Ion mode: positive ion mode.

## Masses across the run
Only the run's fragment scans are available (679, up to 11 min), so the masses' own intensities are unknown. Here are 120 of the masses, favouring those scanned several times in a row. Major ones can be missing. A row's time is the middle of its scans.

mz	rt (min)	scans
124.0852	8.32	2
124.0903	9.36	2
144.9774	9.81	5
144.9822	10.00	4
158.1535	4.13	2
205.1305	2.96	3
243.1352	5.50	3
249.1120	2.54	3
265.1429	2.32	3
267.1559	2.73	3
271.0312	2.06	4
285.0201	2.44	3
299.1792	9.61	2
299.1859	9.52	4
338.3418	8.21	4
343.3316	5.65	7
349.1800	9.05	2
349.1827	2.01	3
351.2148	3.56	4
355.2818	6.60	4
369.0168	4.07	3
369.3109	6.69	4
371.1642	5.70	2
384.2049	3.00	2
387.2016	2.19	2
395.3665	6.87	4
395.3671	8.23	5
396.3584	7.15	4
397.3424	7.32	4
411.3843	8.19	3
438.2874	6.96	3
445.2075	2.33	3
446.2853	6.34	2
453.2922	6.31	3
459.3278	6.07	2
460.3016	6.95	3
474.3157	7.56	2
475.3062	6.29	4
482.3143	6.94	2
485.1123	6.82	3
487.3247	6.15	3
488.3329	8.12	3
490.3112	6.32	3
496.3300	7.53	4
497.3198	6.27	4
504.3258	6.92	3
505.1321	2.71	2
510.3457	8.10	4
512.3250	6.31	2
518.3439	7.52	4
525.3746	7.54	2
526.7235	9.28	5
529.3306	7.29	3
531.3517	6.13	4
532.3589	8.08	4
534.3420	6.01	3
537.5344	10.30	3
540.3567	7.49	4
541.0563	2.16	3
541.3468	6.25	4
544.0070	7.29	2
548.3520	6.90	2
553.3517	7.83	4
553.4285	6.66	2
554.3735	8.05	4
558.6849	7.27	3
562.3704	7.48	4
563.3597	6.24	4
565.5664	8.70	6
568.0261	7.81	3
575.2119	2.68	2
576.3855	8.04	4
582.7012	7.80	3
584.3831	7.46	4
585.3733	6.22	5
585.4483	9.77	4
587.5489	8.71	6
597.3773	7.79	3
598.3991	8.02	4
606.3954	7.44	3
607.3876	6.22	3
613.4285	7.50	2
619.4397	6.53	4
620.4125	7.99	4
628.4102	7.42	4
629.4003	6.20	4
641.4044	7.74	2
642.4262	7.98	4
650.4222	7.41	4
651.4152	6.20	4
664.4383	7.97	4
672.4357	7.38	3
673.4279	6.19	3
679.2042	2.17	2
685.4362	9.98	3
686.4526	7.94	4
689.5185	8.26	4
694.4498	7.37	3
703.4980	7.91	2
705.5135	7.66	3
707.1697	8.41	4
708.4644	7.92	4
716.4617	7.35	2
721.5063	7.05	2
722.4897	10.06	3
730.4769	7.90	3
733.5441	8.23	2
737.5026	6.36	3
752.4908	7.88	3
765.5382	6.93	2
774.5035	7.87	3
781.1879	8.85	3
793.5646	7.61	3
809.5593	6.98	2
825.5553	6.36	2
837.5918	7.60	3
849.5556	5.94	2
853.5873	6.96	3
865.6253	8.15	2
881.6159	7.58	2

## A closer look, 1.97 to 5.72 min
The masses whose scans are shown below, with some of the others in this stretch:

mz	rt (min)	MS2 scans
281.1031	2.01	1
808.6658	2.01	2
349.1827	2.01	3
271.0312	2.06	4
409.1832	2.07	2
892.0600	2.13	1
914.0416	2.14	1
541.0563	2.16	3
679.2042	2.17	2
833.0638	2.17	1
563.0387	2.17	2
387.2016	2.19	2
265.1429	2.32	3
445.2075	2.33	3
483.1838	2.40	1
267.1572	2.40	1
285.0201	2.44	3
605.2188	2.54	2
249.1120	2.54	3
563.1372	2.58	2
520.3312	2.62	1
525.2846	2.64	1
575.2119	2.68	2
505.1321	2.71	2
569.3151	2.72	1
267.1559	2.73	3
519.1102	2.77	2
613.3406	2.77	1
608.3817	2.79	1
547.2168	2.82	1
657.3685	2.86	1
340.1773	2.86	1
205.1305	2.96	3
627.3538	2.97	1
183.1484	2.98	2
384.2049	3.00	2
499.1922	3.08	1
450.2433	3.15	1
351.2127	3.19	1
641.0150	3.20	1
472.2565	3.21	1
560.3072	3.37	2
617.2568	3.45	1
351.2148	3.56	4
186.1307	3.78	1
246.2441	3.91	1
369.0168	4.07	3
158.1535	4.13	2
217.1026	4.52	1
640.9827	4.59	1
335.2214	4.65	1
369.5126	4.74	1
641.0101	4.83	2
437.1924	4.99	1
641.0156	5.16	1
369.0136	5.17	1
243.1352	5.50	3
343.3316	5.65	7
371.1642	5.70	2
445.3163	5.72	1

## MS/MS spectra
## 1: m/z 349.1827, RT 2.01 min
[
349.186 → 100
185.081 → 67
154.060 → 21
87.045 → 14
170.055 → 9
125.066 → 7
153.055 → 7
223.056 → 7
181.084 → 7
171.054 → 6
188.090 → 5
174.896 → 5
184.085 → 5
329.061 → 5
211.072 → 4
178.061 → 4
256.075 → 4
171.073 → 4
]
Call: By mass alone: 170.055 C6H8N3O3+, 153.055 C8H9O3+. Tentative formulas, best first: C14H30NaO8+ 0.08. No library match.

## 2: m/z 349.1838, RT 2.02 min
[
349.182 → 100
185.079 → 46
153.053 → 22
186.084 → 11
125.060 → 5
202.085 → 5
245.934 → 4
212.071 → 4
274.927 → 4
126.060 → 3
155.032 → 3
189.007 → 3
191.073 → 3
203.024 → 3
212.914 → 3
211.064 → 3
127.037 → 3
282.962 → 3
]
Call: Tentatively heptaethylene glycol, OCCOCCOCCOCCOCCOCCOCCO (C14H30O8, [M+Na]+). This ion alone may not settle the call. Estimated probability 0.52.

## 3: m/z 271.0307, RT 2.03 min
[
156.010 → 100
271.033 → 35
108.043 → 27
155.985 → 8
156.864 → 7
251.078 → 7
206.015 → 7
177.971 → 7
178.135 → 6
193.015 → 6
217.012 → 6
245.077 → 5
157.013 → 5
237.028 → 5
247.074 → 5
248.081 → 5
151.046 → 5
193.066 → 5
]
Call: Tentatively sulfamethizole, Cc1nnc(NS(=O)(=O)c2ccc(N)cc2)s1 (C9H10N4O2S2, [M+H]+). This scan alone may not settle the call. Estimated probability 0.54.
Candidates for C9H10N4O2S2 [M+H]+, with the chance of each: sulfamethizole, Cc1nnc(NS(=O)(=O)c2ccc(N)cc2)s1 0.54 | something else 0.46

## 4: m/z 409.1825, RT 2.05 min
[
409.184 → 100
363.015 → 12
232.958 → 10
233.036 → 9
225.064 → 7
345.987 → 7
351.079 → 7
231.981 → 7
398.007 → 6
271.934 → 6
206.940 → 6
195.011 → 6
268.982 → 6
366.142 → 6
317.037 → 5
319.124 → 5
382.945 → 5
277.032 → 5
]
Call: Tentative composition C19H30NaO8+. This ion alone may not settle the call.

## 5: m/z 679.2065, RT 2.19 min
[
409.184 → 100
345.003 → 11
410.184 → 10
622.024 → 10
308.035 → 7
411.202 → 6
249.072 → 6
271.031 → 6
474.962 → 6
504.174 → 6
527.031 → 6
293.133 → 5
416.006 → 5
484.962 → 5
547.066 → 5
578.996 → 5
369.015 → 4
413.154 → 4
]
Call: Tentative formulas, best first: C22H40N4O18P+ 0.13. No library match.

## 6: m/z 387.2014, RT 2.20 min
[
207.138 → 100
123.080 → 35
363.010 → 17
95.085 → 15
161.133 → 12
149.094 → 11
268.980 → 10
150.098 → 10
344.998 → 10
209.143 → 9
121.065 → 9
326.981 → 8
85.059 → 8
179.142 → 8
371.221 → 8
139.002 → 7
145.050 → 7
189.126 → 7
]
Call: Precursor loses C6H12O6 to 207.138. Fragments: 207.138 C13H19O2+, 189.126 C13H17O+, 123.080 C8H11O+, 121.065 C8H9O+, 95.085 C7H11+. Likely formula C19H30O8 ([M+H]+, ion C19H31O8+). Estimated probability 0.82.

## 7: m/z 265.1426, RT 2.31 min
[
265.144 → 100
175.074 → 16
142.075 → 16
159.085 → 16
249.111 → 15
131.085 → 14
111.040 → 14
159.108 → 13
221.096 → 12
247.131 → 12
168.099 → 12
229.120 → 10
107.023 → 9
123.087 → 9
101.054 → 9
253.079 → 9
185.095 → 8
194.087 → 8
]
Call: Precursor loses H2O to 247.131. Fragments: 249.111 C14H17O4+, 175.074 C11H11O2+, 131.085 C10H11+. Tentative composition C15H21O4+.

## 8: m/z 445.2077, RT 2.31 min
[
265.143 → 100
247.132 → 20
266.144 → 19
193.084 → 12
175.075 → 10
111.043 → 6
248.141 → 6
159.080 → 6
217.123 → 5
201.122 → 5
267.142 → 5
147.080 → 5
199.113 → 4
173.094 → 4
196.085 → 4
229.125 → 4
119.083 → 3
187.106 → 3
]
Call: Precursor loses C6H12O6 to 265.143. Assigned product ions: 267.142 C11H23O7+, 265.143 C15H21O4+, 247.132 C15H19O3+, 175.075 C11H11O2+, 159.080 C11H11O+, 111.043 C6H7O2+. Tentatively dihydrophaseic acid 4-O-glucoside, CC(C=CC1(O)C2(C)COC1(C)CC(OC1OC(CO)C(O)C(O)C1O)C2)=CC(=O)O or a related isomer (C21H32O10, [M+H]+). Estimated probability 0.69. Class: Prenol lipids.

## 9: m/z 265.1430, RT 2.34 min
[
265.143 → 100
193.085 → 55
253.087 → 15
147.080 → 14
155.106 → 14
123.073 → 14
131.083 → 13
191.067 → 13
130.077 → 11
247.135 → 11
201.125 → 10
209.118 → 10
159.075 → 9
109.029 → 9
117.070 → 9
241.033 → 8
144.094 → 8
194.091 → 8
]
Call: Fragment formulas: 193.085 C11H13O3+, 155.106 C9H15O2+, 147.080 C10H11O+. Ion formula C15H21O4+; adduct and structure open.

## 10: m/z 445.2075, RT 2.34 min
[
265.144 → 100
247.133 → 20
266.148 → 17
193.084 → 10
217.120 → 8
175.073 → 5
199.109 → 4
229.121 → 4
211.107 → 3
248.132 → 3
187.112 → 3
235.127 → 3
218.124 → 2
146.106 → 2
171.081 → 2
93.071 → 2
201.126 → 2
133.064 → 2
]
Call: Precursor loses C6H12O6 to 265.144. Tentatively dihydrophaseic acid 4-O-glucoside, CC(C=CC1(O)C2(C)COC1(C)CC(OC1OC(CO)C(O)C(O)C1O)C2)=CC(=O)O or a related isomer (C21H32O10, [M+H]+). This scan alone may not settle the call. Estimated probability 0.54.
Candidates for C21H32O10 [M+H]+, with the chance of each: dihydrophaseic acid 4-O-glucoside, CC(C=CC1(O)C2(C)COC1(C)CC(OC1OC(CO)C(O)C(O)C1O)C2)=CC(=O)O 0.46 | something else 0.54

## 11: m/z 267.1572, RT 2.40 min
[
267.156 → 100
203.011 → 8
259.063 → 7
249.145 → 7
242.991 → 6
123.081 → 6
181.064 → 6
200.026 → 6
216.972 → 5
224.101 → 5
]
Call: Tentative composition C13H24NaO4+. This scan alone may not settle the call.

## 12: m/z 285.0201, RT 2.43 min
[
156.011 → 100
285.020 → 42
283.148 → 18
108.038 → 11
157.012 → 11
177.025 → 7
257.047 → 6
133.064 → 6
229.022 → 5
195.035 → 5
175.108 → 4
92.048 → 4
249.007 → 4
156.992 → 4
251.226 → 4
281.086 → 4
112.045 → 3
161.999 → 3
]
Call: Tentatively Sulfachloropyridazine, Nc1ccc(S(=O)(=O)Nc2ccc(Cl)nn2)cc1 (C10H9ClN4O2S, [M+H]+). Estimated probability 0.52. Class: Benzene and substituted derivatives. This scan alone may not settle the call.
Candidates for C10H9ClN4O2S [M+H]+, with the chance of each: Sulfachloropyridazine, Nc1ccc(S(=O)(=O)Nc2ccc(Cl)nn2)cc1 0.52 | Sulfaclozine, Nc1ccc(S(=O)(=O)Nc2cncc(Cl)n2)cc1 0.23 | something else 0.25

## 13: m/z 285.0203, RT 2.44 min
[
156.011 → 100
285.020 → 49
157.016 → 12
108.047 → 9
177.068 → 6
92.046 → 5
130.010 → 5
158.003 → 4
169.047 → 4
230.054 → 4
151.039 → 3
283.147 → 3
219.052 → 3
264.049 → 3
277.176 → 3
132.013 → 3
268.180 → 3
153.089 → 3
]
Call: Tentatively Sulfachloropyridazine, Nc1ccc(S(=O)(=O)Nc2ccc(Cl)nn2)cc1 (C10H9ClN4O2S, [M+H]+). Estimated probability 0.54. Class: Benzene and substituted derivatives. This scan alone may not settle the call.
Candidates for C10H9ClN4O2S [M+H]+, with the chance of each: Sulfachloropyridazine, Nc1ccc(S(=O)(=O)Nc2ccc(Cl)nn2)cc1 0.54 | Sulfaclozine, Nc1ccc(S(=O)(=O)Nc2cncc(Cl)n2)cc1 0.33 | sulfachlorpyrazine, Nc1ccc(S(=O)(=O)Nc2cnc(Cl)cn2)cc1 0.03 | something else 0.10

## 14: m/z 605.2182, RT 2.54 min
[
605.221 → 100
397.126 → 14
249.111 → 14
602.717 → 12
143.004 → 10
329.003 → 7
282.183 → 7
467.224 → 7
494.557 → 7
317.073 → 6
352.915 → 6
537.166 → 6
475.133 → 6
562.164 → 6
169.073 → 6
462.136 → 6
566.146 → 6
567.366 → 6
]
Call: Ion formula C28H38NaO13+; adduct and structure open. This scan alone may not settle the call.

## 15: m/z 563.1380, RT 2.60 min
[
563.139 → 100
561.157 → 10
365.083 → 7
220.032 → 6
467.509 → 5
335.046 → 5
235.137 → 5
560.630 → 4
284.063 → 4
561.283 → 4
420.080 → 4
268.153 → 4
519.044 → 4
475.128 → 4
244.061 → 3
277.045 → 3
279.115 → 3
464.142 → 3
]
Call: Tentative composition C24H28NaO14+. This scan alone may not settle the call.

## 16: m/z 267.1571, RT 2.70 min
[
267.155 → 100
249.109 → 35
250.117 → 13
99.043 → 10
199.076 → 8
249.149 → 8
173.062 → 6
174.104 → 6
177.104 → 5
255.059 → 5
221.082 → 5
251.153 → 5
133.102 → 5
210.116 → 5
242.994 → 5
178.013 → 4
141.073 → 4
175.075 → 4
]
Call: Tentative composition C13H24NaO4+. This scan alone may not settle the call.

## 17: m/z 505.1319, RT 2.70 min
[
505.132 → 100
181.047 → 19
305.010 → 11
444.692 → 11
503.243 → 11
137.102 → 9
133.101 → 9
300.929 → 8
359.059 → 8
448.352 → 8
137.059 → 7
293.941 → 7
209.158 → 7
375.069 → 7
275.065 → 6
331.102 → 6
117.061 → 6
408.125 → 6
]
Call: Assigned product ions: 181.047 C7H10NaO4+, 137.059 C8H9O2+, 133.101 C10H13+. Tentative composition C22H26NaO12+.

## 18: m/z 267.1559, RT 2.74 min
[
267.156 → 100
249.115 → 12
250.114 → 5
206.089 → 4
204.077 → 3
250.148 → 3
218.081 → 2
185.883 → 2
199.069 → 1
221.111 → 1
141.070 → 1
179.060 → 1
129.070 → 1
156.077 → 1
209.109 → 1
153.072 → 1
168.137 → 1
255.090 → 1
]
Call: Tentative composition C13H24NaO4+. This scan alone may not settle the call.

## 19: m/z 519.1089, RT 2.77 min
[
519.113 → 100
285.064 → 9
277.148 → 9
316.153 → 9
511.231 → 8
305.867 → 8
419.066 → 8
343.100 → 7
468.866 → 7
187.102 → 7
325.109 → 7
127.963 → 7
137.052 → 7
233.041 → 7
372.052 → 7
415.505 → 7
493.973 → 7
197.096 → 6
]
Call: Tentative composition C22H24NaO13+. This scan alone may not settle the call.

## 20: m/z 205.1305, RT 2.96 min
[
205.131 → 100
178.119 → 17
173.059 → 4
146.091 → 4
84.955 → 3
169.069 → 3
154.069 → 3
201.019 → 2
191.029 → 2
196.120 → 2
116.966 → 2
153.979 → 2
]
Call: Precursor loses HCN to 178.119. Tentative composition C10H18N2NaO+. This scan alone may not settle the call.

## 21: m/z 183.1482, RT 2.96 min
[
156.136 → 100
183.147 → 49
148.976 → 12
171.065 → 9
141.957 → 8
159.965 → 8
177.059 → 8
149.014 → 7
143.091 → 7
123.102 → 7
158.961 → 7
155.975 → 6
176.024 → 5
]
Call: Precursor loses HCN to 156.136. Tentative composition C10H19N2O+. This scan alone may not settle the call. Much of the strong signal is not assigned to this ion.

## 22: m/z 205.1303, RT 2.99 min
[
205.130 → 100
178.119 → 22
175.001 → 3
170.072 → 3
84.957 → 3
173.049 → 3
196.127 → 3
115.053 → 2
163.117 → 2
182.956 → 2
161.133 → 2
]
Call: Precursor loses HCN to 178.119. Tentative composition C10H18N2NaO+. This scan alone may not settle the call.

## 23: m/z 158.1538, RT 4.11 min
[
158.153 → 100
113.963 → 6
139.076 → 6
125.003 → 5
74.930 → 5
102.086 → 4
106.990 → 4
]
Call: Tentative composition C9H20NO+.

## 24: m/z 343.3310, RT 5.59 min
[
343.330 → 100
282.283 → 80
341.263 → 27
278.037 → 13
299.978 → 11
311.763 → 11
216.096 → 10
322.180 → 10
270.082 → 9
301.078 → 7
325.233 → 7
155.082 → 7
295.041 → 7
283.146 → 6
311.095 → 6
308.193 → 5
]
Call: Ion formula C20H43N2O2+; adduct and structure open. This scan alone may not settle the call. Much of the strong signal is not assigned to this ion.

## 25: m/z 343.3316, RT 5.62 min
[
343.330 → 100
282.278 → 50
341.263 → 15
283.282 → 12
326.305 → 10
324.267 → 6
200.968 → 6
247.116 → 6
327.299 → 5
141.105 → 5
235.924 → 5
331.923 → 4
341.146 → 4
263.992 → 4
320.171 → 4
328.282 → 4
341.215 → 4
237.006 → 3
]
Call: Precursor loses NH3 to 326.305. Fragments: 327.299 C19H39N2O2+, 326.305 C20H40NO2+, 282.278 C18H36NO+. Tentative composition C20H43N2O2+. Estimated probability 0.84.
Candidates for C20H42N2O2 [M+H]+, with the chance of each: N-[2-(2-hydroxyethylamino)ethyl]hexadecanamide, CCCCCCCCCCCCCCCC(=O)NCCNCCO 0.26 | 2-(hexadecanoylamino)-N,N-dimethylethanamine oxide, CCCCCCCCCCCCCCCC(=O)NCC[N+](C)(C)[O-] 0.03 | N-[2-(2-aminoethoxy)ethyl]-2-hexyldecanamide, CCCCCCCCC(CCCCCC)C(=O)NCCOCCN 0.03 | N-dodecyl-6-(2-hydroxyethylamino)hexanamide, CCCCCCCCCCCCNC(=O)CCCCCNCCO 0.03 | something else 0.65

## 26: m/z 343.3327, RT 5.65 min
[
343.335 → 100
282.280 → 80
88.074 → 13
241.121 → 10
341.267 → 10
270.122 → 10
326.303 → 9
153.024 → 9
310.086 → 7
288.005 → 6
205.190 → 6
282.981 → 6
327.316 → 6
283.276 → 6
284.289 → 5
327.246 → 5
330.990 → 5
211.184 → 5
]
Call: Tentative formulas, best first: C20H43N2O2+ 0.11. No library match.

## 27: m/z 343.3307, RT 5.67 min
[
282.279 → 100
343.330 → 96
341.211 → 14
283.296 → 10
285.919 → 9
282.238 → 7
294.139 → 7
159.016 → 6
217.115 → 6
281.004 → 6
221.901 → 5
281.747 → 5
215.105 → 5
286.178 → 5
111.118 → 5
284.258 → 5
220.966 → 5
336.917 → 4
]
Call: Tentative composition C20H43N2O2+. This scan alone may not settle the call. Estimated probability 0.82.
Candidates for C20H42N2O2 [M+H]+, with the chance of each: N-[2-(2-hydroxyethylamino)ethyl]hexadecanamide, CCCCCCCCCCCCCCCC(=O)NCCNCCO 0.15 | N-(2-aminoethyl)-12-hydroxyoctadecanamide, CCCCCCC(O)CCCCCCCCCCC(=O)NCCN 0.06 | N-dodecyl-6-(2-hydroxyethylamino)hexanamide, CCCCCCCCCCCCNC(=O)CCCCCNCCO 0.04 | 2-(hexadecanoylamino)-N,N-dimethylethanamine oxide, CCCCCCCCCCCCCCCC(=O)NCC[N+](C)(C)[O-] 0.03 | something else 0.72

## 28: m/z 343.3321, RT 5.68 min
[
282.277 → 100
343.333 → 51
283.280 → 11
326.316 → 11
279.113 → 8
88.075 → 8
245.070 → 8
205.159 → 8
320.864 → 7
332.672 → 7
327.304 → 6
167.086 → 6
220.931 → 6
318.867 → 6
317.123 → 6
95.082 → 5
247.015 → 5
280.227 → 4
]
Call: Tentative composition C20H43N2O2+.

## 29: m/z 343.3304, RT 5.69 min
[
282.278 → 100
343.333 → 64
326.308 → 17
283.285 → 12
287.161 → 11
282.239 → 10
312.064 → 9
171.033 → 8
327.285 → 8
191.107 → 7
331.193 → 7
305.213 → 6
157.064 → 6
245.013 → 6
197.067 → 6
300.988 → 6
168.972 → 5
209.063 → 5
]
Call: Tentative composition C20H43N2O2+. This scan alone may not settle the call. Estimated probability 0.81.
Candidates for C20H42N2O2 [M+H]+, with the chance of each: N-[2-(2-hydroxyethylamino)ethyl]hexadecanamide, CCCCCCCCCCCCCCCC(=O)NCCNCCO 0.15 | N-(2-aminoethyl)-12-hydroxyoctadecanamide, CCCCCCC(O)CCCCCCCCCCC(=O)NCCN 0.06 | N-dodecyl-6-(2-hydroxyethylamino)hexanamide, CCCCCCCCCCCCNC(=O)CCCCCNCCO 0.04 | 2-(hexadecanoylamino)-N,N-dimethylethanamine oxide, CCCCCCCCCCCCCCCC(=O)NCC[N+](C)(C)[O-] 0.03 | something else 0.72

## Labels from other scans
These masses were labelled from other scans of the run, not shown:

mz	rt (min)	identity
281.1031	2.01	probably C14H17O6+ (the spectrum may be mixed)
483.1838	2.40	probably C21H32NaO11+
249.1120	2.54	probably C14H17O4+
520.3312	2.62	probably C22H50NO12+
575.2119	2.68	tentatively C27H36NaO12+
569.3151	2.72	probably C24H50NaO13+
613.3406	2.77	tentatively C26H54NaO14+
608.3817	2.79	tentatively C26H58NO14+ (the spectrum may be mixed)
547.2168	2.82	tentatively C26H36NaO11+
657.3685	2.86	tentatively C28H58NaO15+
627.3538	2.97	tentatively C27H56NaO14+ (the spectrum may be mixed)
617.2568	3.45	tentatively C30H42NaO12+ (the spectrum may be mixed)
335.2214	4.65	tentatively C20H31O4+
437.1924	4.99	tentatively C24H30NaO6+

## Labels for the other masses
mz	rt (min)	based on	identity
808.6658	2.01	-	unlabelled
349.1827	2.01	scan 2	tentatively heptaethylene glycol, C14H30O8 [M+Na]+, usually a lab contaminant
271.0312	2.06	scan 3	tentatively sulfamethizole, C9H10N4O2S2 [M+H]+, often an added standard
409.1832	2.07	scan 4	tentatively C19H30NaO8+
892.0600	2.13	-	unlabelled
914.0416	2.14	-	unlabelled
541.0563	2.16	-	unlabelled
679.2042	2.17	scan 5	unlabelled
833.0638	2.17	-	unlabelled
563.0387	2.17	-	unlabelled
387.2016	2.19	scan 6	probably C19H30O8 [M+H]+
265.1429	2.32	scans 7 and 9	tentatively C15H21O4+
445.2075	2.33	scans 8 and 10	tentatively dihydrophaseic acid 4-O-glucoside or an isomer, C21H32O10 [M+H]+
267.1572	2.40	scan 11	tentatively C13H24NaO4+
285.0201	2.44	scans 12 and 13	tentatively Sulfachloropyridazine, C10H9ClN4O2S [M+H]+, often an added standard
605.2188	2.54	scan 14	probably C28H38NaO13+
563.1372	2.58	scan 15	tentatively C24H28NaO14+
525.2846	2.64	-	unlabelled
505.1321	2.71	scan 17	tentatively C22H26NaO12+
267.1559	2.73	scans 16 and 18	tentatively C13H24NaO4+
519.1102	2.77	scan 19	tentatively C22H24NaO13+
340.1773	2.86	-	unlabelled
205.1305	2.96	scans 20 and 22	tentatively C10H18N2NaO+
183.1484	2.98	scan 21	tentatively C10H19N2O+ (the spectrum may be mixed)
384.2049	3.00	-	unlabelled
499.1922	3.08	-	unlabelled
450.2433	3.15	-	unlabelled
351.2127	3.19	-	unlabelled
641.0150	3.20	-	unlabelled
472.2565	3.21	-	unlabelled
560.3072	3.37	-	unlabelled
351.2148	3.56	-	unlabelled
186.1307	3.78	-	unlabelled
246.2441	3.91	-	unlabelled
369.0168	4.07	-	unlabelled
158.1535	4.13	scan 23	tentatively C9H20NO+
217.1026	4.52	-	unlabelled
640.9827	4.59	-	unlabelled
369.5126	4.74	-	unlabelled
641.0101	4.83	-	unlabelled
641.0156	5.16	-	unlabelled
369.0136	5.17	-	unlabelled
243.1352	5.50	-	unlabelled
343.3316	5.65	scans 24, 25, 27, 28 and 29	probably C20H43N2O2+ (the spectrum may be mixed)
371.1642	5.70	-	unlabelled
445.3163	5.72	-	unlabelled